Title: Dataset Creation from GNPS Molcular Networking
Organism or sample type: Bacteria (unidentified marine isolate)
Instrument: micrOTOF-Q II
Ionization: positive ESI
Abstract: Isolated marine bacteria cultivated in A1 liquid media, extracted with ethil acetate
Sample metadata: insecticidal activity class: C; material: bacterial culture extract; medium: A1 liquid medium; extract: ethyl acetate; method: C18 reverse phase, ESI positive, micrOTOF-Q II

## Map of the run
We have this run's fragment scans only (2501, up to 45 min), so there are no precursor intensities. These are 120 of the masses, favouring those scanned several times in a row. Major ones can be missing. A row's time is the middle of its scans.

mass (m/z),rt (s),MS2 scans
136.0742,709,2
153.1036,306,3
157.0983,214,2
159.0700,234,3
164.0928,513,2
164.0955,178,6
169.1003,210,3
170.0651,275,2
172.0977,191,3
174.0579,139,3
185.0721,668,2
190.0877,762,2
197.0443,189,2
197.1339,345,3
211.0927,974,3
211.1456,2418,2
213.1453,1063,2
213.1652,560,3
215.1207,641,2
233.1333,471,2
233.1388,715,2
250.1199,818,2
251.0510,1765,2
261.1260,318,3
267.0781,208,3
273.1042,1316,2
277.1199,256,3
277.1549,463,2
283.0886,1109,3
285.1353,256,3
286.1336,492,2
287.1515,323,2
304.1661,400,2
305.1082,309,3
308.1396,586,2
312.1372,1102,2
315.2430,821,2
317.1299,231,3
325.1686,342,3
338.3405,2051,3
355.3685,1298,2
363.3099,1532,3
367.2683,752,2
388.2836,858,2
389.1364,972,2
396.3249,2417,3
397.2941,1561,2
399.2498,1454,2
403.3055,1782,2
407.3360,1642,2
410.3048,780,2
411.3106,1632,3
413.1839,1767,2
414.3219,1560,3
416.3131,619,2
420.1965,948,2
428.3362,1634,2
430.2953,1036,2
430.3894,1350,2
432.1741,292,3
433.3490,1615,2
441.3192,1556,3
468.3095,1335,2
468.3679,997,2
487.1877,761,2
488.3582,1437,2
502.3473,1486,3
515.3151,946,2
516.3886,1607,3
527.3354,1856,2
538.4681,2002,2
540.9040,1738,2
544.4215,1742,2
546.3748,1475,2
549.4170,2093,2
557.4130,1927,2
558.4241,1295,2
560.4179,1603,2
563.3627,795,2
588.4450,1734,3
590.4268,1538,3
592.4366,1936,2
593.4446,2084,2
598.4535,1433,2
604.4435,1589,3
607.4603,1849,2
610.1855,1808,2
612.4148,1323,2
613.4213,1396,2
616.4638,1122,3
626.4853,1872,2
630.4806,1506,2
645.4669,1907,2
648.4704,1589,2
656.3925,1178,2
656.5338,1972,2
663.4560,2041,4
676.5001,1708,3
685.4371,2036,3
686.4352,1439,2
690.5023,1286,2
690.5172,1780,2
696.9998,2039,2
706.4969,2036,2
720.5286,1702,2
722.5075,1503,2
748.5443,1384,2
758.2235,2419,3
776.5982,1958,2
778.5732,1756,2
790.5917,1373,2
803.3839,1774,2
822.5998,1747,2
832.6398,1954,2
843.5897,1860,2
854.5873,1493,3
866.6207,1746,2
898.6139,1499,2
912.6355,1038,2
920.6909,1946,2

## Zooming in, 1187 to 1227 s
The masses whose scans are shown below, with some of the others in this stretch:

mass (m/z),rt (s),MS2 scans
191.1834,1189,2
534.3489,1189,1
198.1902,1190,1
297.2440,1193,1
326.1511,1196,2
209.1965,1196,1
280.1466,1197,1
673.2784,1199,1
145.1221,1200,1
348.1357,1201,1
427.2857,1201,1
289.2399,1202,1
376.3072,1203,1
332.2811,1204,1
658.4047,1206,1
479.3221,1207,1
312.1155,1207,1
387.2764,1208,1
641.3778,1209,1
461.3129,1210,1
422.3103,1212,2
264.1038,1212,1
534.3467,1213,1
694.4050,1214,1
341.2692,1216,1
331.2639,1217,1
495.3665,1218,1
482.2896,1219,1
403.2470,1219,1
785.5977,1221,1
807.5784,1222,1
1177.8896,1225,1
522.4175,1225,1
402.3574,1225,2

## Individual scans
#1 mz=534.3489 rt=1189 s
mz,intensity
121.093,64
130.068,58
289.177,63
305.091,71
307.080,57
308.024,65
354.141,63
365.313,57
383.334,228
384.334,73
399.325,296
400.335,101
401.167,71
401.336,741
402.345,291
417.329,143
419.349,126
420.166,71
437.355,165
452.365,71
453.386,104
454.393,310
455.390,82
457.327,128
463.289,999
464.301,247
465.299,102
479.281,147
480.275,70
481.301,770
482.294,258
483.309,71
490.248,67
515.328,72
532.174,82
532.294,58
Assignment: Ion formula probably C27H52NO7S+. This scan alone may not settle the call.
Fragment ions: 482.294 C26H44NO5S+ | 481.301 C27H45O5S+ (loss of 2 H2O + NH3) | 464.301 C23H46NO6S+ (loss of C4H6O) | 463.289 C27H43O4S+ | 457.327 C26H49O4S+ (loss of CH3NO3) | 419.349 C24H51O3S+ | 399.325 C24H47O2S+ | 383.334 C24H47OS+ | 307.080 C12H19O7S+ | 289.177 C18H25O3+

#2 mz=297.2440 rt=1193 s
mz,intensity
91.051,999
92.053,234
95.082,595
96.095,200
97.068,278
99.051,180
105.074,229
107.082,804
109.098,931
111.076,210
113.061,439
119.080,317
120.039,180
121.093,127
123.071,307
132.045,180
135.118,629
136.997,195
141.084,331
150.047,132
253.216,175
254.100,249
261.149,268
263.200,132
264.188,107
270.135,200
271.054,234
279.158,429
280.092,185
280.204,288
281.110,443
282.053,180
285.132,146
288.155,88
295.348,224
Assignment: Ion formula probably C18H33O3+. Some main peaks are unassigned, so the spectrum may be mixed.

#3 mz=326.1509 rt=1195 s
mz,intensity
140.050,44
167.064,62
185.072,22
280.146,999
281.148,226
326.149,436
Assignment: Likely formula C18H19N3O3 ([M+H]+, ion C18H20N3O3+).
Fragment ions: 326.149 C18H20N3O3+ (precursor) | 280.146 C17H18N3O+ (loss of CH2O2) | 140.050 C10H6N+
Ranked candidates for C18H19N3O3 [M+H]+: CC(C)CC(NC(=O)c1cc2c(cn1)[nH]c1ccccc12)C(=O)O, p=9% | CCC(C)C(NC(=O)c1cc2c(cn1)[nH]c1ccccc12)C(=O)O, p=5% | other, p=86%

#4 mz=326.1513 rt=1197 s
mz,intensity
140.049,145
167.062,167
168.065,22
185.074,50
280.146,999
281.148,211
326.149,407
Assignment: Likely formula C18H19N3O3 ([M+H]+, ion C18H20N3O3+).
Fragment ions: 326.149 C18H20N3O3+ (precursor) | 280.146 C17H18N3O+ (loss of CH2O2) | 140.049 C10H6N+
Ranked candidates for C18H19N3O3 [M+H]+: CC(C)CC(NC(=O)c1cc2c(cn1)[nH]c1ccccc12)C(=O)O, p=9% | CCC(C)C(NC(=O)c1cc2c(cn1)[nH]c1ccccc12)C(=O)O, p=5% | other, p=86%

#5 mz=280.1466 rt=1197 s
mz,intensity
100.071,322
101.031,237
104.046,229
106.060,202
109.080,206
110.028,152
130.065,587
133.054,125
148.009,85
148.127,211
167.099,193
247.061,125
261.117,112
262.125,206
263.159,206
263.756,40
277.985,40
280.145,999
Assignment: Ion formula probably C17H18N3O+. This scan alone may not settle the call. Some main peaks are unassigned, so the spectrum may be mixed.

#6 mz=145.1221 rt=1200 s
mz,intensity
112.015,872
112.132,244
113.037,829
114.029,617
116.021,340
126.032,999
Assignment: Likely formula C8H16O2 ([M+H]+, ion C8H17O2+). Some main peaks are unassigned, so the spectrum may be mixed.

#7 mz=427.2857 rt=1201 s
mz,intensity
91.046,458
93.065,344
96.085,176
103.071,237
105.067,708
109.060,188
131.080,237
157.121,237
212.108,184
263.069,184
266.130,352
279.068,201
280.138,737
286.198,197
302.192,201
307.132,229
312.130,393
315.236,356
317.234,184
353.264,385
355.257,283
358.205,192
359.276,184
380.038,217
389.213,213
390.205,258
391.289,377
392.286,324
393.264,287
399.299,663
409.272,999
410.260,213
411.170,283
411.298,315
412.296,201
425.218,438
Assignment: Precursor loses NH3 to 410.260, H2O to 409.272.

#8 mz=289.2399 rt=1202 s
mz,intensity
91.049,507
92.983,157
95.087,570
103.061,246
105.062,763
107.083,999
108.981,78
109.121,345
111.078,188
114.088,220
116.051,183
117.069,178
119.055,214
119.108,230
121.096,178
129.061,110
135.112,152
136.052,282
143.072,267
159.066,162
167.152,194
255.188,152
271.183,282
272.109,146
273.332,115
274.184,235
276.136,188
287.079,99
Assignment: Small ions: 119.108 C6H15O2+.

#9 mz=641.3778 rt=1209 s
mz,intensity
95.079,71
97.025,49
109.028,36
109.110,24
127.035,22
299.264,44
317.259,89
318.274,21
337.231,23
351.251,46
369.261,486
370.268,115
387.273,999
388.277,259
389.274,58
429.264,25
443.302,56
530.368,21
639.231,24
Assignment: Ion formula probably C30H57O14+.
Fragment ions: 443.302 C24H43O7+ | 387.273 C21H39O6+ | 369.261 C21H37O5+ | 351.251 C21H35O4+

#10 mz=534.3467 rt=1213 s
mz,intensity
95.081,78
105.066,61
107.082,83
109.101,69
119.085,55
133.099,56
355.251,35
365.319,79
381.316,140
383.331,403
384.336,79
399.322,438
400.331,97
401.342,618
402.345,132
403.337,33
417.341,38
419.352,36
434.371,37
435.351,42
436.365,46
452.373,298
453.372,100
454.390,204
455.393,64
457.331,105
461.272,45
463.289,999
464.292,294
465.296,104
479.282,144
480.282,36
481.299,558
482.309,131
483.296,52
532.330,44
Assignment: Composition C27H52NO7S+; not identified further.
Fragment ions: 482.309 C23H48NO7S+ (loss of C4H4) | 481.299 C27H45O5S+ (loss of 2 H2O + NH3) | 463.289 C27H43O4S+ | 457.331 C26H49O4S+ (loss of CH3NO3) | 454.390 C27H52NO4+ (loss of SO3) | 452.373 C27H50NO4+ (loss of H2O3S) | 436.365 C23H50NO6+ (loss of C4H2OS) | 435.351 C24H51O4S+ (loss of C3HNO3) | 401.342 C24H49O2S+ | 383.331 C24H47OS+ | 381.316 C24H45OS+ | 365.319 C24H45S+ | 133.099 C10H13+ | 119.085 C9H11+ | 109.101 C8H13+

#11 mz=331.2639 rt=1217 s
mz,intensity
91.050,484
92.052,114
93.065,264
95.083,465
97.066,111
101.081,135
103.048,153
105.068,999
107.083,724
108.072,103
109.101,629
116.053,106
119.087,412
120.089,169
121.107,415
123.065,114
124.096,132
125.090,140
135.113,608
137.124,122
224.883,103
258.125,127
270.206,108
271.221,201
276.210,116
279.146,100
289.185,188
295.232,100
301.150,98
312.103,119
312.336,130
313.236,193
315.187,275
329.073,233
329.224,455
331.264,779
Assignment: Ion formula probably C22H35O2+. Some main peaks are unassigned, so the spectrum may be mixed.

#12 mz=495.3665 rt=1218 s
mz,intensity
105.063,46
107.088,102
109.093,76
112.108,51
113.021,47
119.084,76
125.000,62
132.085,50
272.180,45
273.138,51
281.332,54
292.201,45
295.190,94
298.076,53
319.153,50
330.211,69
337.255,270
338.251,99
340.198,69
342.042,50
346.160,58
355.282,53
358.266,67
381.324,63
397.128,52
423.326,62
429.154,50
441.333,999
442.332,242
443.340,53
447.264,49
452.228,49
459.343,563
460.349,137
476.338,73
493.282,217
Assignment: Ion formula probably C29H51O6+.
Fragment ions: 459.343 C29H47O4+ (loss of 2 H2O) | 441.333 C29H45O3+ (loss of 3 H2O) | 423.326 C29H43O2+ | 355.282 C21H39O4+ | 337.255 C17H37O6+ | 295.190 C17H27O4+ | 119.084 C9H11+ | 113.021 C5H5O3+

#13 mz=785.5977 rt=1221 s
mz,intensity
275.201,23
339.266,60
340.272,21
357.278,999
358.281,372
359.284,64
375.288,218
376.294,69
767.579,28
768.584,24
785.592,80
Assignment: Composition C48H81O8+; not identified further. Class: Steroids and steroid derivatives.
Fragment ions: 785.592 C48H81O8+ (precursor) | 375.288 C24H39O3+ | 357.278 C24H37O2+ | 339.266 C24H35O+

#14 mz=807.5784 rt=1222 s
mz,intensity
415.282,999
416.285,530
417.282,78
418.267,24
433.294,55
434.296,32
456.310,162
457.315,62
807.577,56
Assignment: Composition C48H80NaO8+; not identified further. Class: Steroids and steroid derivatives.

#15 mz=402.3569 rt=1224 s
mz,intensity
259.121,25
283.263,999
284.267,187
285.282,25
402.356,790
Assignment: Tentatively 2-hexadecanoyloxyethyl-bis(2-hydroxyethyl)-methylazanium, CCCCCCCCCCCCCCCC(=O)OCC[N+](C)(CCO)CCO or a related isomer (C23H48NO4, [M]+).
Fragment ions: 402.356 C23H48NO4+ (precursor) | 283.263 C18H35O2+

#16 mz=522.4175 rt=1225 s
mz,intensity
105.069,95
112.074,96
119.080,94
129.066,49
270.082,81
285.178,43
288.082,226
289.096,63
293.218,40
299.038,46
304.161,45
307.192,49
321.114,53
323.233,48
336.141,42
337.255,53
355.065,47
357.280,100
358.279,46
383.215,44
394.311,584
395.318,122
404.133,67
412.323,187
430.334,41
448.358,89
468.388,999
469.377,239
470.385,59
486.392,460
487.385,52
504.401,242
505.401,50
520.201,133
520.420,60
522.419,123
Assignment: Ion formula probably C31H56NO5+.

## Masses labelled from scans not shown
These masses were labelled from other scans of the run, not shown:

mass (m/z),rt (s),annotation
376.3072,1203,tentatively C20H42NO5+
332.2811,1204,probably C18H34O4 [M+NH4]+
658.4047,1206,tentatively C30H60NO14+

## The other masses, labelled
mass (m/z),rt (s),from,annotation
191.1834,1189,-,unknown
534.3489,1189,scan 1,tentatively C27H52NO7S+
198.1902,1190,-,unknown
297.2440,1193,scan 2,tentatively C18H33O3+ (the spectrum may be mixed)
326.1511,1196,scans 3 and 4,probably C18H19N3O3 [M+H]+
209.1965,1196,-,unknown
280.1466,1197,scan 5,tentatively C17H18N3O+ (the spectrum may be mixed)
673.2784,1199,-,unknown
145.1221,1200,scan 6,probably C8H16O2 [M+H]+ (the spectrum may be mixed)
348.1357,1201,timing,probably [M+Na]+ of the molecule that gives 326.1511 (C18H19N3O3)
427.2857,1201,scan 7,unknown
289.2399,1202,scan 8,unknown
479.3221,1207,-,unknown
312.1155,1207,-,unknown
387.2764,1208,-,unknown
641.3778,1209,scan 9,tentatively C30H57O14+
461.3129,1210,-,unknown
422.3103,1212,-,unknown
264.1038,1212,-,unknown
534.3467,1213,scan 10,C27H52NO7S+
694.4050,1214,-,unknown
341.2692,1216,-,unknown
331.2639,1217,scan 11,tentatively C22H35O2+ (the spectrum may be mixed)
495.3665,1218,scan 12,tentatively C29H51O6+
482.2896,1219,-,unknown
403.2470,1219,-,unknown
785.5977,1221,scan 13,C48H81O8+
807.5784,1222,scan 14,C48H80NaO8+
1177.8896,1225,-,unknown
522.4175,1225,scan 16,tentatively C31H56NO5+
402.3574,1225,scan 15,"tentatively 2-hexadecanoyloxyethyl-bis(2-hydroxyethyl)-methylazanium or an isomer, C23H48NO4 [M]+, usually a lab contaminant"

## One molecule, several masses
- At 1196 s, 2 masses probably come from one molecule, C18H19N3O3: 326.1511 [M+H]+ and 348.1357 [M+Na]+.